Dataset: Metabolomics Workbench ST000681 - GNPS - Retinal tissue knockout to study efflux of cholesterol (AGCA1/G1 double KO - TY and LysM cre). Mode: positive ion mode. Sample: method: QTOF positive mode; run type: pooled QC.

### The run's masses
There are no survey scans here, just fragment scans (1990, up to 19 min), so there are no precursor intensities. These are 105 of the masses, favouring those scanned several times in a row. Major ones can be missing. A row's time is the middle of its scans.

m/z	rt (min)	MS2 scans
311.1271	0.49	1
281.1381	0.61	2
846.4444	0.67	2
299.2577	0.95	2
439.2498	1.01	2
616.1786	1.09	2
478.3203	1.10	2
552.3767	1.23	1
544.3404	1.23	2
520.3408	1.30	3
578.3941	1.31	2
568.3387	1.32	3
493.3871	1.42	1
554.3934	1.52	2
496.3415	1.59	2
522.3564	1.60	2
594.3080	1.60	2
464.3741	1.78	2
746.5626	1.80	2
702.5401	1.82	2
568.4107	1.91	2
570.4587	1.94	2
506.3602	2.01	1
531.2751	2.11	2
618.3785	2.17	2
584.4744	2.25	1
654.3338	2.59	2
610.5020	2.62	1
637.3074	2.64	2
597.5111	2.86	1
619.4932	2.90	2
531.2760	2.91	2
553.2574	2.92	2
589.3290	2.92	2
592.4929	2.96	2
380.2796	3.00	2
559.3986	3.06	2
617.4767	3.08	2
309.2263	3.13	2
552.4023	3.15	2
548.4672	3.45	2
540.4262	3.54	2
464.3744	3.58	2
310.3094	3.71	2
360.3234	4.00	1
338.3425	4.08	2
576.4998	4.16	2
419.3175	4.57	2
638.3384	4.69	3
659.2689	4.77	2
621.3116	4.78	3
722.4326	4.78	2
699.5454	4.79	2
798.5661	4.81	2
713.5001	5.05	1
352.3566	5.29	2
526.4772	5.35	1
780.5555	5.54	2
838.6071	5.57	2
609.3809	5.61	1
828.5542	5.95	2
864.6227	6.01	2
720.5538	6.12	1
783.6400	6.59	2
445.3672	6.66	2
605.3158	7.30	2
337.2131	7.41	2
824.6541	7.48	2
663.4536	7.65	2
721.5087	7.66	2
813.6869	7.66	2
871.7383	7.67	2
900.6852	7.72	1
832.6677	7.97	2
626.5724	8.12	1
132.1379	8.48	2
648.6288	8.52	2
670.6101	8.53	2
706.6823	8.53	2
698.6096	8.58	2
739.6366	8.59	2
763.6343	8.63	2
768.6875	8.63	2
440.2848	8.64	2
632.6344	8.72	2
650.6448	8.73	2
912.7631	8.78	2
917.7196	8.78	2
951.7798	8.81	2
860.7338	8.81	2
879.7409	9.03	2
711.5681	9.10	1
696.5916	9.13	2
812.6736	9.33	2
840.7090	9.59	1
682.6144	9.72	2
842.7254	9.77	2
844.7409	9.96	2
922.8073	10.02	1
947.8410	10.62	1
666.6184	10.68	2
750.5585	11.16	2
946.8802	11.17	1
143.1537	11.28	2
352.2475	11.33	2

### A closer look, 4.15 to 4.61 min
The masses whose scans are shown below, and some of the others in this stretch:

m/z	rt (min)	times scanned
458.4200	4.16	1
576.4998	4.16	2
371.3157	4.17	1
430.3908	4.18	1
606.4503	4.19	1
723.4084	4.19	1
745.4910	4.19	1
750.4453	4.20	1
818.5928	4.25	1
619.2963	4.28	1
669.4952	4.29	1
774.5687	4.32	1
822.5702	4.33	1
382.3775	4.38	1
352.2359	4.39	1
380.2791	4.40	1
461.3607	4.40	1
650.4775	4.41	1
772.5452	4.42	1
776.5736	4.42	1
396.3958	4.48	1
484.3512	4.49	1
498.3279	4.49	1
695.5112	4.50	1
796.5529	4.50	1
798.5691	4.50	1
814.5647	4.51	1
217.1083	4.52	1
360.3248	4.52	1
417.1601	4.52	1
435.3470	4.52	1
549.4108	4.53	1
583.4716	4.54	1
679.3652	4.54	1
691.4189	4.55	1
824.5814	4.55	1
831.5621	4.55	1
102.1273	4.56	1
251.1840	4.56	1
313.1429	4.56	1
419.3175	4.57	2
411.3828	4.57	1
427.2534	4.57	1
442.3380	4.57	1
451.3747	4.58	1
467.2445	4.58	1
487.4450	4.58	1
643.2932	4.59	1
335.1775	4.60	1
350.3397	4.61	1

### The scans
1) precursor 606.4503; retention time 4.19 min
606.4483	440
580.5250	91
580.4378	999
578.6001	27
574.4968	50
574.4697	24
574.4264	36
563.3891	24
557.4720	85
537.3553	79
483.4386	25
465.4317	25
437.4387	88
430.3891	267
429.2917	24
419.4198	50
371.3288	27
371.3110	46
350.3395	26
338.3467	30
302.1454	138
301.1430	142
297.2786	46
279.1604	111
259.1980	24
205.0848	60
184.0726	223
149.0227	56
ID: Best ion formula, uncertain: C32H65NO7P+.

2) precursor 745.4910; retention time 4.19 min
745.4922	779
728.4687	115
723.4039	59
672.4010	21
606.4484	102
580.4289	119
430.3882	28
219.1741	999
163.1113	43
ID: [M+NH4]+ of C44H61N3O6; best candidate, uncertain: CC(C)(C)c1cc(Cn2c(=O)n(Cc3cc(C(C)(C)C)c(O)c(C(C)(C)C)c3)c(=O)n(Cc3cc(C(C)(C)C)c(O)c(C(C)(C)C)c3)c2=O)ccc1O. Estimated probability 0.65.
Candidates for C44H61N3O6 [M+NH4]+, with the chance of each: CC(C)(C)c1cc(Cn2c(=O)n(Cc3cc(C(C)(C)C)c(O)c(C(C)(C)C)c3)c(=O)n(Cc3cc(C(C)(C)C)c(O)c(C(C)(C)C)c3)c2=O)ccc1O: 0.65; not listed: 0.35
Peaks: 163.1113 C11H15O+; 219.1741 C15H23O+; 745.4922 C44H65N4O6+ (precursor)

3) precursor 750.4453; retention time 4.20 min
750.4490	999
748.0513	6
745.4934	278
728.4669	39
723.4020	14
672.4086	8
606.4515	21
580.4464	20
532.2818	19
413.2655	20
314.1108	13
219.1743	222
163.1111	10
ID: Comes out with scan 2, and together they fit one molecule, C44H61N3O6, as [M+NH4]+ there and [M+Na]+ here. The ion is then C44H61N3NaO6+.

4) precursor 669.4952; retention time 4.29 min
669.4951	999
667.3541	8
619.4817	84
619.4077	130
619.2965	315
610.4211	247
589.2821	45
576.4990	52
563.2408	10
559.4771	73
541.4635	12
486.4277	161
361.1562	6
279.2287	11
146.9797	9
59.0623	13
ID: Best ion formula, uncertain: C35H71N2NaO6P+. Estimated probability 0.76.
Peaks: 559.4771 C33H64N2NaO3+ loss of C2H7O3P; 610.4211 C32H62NNaO6P+ loss of C3H9N; 619.4817 C33H68N2O6P+ loss of C2H3Na; 669.4951 C35H71N2NaO6P+ (precursor)

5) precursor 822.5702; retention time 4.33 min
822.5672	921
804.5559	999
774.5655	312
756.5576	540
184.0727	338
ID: Probably PC 38:6;O, C46H80NO9P, as [M+H]+. Estimated probability 0.85.
Peaks: 184.0727 C5H15NO4P+; 804.5559 C46H79NO8P+ loss of H2O; 822.5672 C46H81NO9P+ (precursor)

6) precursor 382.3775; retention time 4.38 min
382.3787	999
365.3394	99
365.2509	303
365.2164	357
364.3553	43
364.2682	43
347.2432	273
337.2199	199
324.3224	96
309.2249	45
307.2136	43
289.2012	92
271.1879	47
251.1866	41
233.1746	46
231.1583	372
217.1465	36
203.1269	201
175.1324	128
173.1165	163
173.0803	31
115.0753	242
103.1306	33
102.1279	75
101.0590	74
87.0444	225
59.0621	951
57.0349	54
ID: By mass alone: 102.1279 C6H16N+, 87.0444 C4H7O2+.

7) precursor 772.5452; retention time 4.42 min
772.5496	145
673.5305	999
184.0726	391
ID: A weak lead: PC 34:3;O, C42H78NO9P, [M+H]+. Estimated probability 0.51.
Peaks: 184.0726 C5H15NO4P+; 673.5305 C41H71NO6+•; 772.5496 C42H79NO9P+ (precursor)

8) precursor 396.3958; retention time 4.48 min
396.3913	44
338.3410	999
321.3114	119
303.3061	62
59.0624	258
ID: Formula candidates: C24H50N3O+ 0.24.

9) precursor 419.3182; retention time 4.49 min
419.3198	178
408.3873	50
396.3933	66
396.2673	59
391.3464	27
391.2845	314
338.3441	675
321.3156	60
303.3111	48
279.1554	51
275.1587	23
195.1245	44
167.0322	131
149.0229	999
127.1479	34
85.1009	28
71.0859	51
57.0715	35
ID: Tentatively Diisononyl phthalate, CC(C)CCCCCCOC(=O)c1ccccc1C(=O)OCCCCCCC(C)C or a related isomer (C26H42O4, [M+H]+). Estimated probability 0.65. Class: Benzene and substituted derivatives. A better scan would help confirm this.
Peaks: 71.0859 C5H11+; 149.0229 C8H5O3+; 321.3156 C22H41O+ loss of C4H2O3; 391.2845 C24H39O4+ loss of C2H4; 419.3198 C26H43O4+ (precursor)

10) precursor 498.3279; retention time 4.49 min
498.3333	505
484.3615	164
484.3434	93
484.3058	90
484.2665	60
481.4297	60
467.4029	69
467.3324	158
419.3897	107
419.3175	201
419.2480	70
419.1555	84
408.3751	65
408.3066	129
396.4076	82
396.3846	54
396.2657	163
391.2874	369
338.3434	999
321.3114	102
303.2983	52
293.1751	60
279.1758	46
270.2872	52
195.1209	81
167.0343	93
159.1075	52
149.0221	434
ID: Formula candidates: C27H48NO5S+ 0.09.

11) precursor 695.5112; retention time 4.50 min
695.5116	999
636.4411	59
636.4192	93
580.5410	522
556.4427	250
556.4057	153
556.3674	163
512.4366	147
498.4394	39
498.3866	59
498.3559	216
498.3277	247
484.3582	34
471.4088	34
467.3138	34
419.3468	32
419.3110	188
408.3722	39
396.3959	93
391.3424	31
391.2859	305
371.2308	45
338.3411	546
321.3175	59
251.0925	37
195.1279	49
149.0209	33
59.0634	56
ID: A weak lead: SM 32:2;O2, C37H73N2O6P, [M+Na]+. Estimated probability 0.56.
Peaks: 149.0209 C6H6NaO3+; 338.3411 C22H44NO+; 556.4057 C29H60NNaO5P+ loss of C8H13NO; 695.5116 C37H73N2NaO6P+ (precursor)

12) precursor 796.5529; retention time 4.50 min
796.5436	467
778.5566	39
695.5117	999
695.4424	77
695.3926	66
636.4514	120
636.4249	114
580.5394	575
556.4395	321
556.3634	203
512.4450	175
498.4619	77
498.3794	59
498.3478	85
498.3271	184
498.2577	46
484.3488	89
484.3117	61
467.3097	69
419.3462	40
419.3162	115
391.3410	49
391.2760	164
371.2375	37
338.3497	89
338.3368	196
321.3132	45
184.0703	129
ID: Probably PC 36:5;O, C44H78NO9P, as [M+H]+. A better scan would help confirm this. Estimated probability 0.73.
Peaks: 321.3132 C22H41O+; 391.3410 C22H47O5+; 419.3162 C26H43O4+; 467.3097 C23H48O7P+; 498.2577 C25H41NO7P+; 498.3794 C28H52NO6+; 512.4450 C34H58NO2+; 556.3634 C26H55NO9P+; 636.4249 C32H63NO9P+ loss of C12H16; 636.4514 C37H65O6P+•; 796.5436 C44H79NO9P+ (precursor)

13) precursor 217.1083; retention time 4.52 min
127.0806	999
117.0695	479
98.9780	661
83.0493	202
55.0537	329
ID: By mass alone: 83.0493 C5H7O+, 55.0537 C4H7+.

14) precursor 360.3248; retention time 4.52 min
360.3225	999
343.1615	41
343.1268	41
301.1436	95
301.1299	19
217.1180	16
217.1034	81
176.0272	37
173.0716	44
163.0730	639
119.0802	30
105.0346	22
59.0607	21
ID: Best ion formula, uncertain: C22H43NNaO+. A better scan would help confirm this.

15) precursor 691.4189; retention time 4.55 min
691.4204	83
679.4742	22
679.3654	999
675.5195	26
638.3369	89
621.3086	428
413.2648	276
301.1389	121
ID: C40H60NaO8+; most likely C40H60O8 as [M+Na]+. No structure assigned. Much of the strong signal is not assigned to this ion.

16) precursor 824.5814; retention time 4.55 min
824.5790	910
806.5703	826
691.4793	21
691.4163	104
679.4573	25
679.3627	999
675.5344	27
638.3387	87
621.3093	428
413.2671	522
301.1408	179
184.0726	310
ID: Best ion formula, uncertain: C46H83NO9P+. Estimated probability 0.79. Class: Glycerophospholipids. A better scan would help confirm this.
Peaks: 184.0726 C5H15NO4P+; 301.1408 C11H26O7P+; 806.5703 C46H81NO8P+ loss of H2O; 824.5790 C46H83NO9P+ (precursor)

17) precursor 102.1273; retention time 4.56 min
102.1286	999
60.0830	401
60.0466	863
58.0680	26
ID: Best ion formula, uncertain: C6H16N+.

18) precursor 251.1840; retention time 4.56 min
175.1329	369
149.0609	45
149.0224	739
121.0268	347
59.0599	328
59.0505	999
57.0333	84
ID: By mass alone: 59.0599 C2H7N2+.

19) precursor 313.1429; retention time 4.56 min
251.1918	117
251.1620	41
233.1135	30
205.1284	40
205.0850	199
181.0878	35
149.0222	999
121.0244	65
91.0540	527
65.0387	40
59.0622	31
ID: Likely Benzyl butyl phthalate, CCCCOC(=O)c1ccccc1C(=O)OCc1ccccc1 or a close isomer (C19H20O4, [M+H]+). Estimated probability 0.80. Class: Benzene and substituted derivatives.
Candidates for C19H20O4 [M+H]+, with the chance of each: Benzyl butyl phthalate, CCCCOC(=O)c1ccccc1C(=O)OCc1ccccc1: 0.44; not listed: 0.56
Peaks: 91.0540 C7H7+; 149.0222 C8H5O3+ loss of C11H16O; 205.0850 C12H13O3+ loss of C7H8O

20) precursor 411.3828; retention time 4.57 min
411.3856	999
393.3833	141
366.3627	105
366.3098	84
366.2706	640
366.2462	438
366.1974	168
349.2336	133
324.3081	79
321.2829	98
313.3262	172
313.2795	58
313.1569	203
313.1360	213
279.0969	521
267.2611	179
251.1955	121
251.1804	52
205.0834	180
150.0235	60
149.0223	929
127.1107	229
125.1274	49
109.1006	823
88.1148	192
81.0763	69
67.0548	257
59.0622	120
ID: Composition C26H51O3+; not identified further. A better scan would help confirm this.

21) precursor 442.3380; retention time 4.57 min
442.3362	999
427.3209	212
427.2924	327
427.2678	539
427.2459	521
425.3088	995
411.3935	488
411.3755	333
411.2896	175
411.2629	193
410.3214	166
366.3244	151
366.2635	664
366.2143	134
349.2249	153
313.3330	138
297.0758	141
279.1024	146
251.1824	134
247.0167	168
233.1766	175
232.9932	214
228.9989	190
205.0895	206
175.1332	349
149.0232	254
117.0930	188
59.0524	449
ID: Losses from the precursor: NH3 to 425.3088.

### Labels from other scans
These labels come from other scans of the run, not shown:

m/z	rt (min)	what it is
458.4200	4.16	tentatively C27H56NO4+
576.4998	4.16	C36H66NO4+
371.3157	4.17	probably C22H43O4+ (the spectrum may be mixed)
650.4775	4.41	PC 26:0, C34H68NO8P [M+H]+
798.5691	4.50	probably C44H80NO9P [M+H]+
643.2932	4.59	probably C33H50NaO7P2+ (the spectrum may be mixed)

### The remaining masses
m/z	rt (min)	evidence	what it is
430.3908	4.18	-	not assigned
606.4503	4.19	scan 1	tentatively C32H65NO7P+
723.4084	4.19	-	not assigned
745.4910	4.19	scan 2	tentatively CC(C)(C)c1cc(Cn2c(=O)n(Cc3cc(C(C)(C)C)c(O)c(C(C)(C)C)c3)c(=O)n(Cc3cc(C(C)(C)C)c(O)c(C(C)(C)C)c3)c2=O)ccc1O, C44H61N3O6 [M+NH4]+, usually a lab contaminant
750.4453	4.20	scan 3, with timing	probably [M+Na]+ of the molecule that gives 745.4910 (C44H61N3O6), usually a lab contaminant
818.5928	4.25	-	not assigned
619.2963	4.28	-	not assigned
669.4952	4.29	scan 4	tentatively C35H71N2NaO6P+
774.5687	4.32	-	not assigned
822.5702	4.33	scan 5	likely PC 38:6;O, C46H80NO9P [M+H]+
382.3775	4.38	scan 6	not assigned
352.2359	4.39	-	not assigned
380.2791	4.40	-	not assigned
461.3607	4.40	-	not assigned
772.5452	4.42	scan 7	tentatively PC 34:3;O, C42H78NO9P [M+H]+
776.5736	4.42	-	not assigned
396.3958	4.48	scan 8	not assigned
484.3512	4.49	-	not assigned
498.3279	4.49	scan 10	not assigned
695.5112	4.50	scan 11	tentatively SM 32:2;O2, C37H73N2O6P [M+Na]+
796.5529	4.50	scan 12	likely PC 36:5;O, C44H78NO9P [M+H]+
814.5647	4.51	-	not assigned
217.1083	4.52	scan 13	not assigned
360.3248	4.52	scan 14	tentatively C22H43NNaO+
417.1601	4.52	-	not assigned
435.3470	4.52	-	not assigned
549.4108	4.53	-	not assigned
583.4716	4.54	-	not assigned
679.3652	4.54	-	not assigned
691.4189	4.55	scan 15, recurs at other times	probably C40H60O8 [M+Na]+ (the spectrum may be mixed) (perhaps background, or a peak's tail)
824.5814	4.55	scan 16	tentatively C46H83NO9P+
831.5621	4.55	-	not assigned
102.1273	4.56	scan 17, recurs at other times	tentatively C6H16N+ (perhaps background, or a peak's tail)
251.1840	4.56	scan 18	not assigned
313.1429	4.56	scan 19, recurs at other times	likely Benzyl butyl phthalate or an isomer, C19H20O4 [M+H]+, usually a lab contaminant (perhaps background, or a peak's tail)
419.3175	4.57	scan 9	tentatively Diisononyl phthalate or an isomer, C26H42O4 [M+H]+, usually a lab contaminant
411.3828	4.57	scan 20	probably C26H51O3+
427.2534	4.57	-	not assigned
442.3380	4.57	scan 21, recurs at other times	not assigned (perhaps background, or a peak's tail)
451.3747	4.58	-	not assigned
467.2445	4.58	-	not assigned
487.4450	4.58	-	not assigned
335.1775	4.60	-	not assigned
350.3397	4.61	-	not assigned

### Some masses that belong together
- At 4.19 min, 2 masses probably come from one molecule, tentatively CC(C)(C)c1cc(Cn2c(=O)n(Cc3cc(C(C)(C)C)c(O)c(C(C)(C)C)c3)c(=O)n(Cc3cc(C(C)(C)C)c(O)c(C(C)(C)C)c3)c2=O)ccc1O (C44H61N3O6), usually a lab contaminant: 745.4910 [M+NH4]+ and 750.4453 [M+Na]+.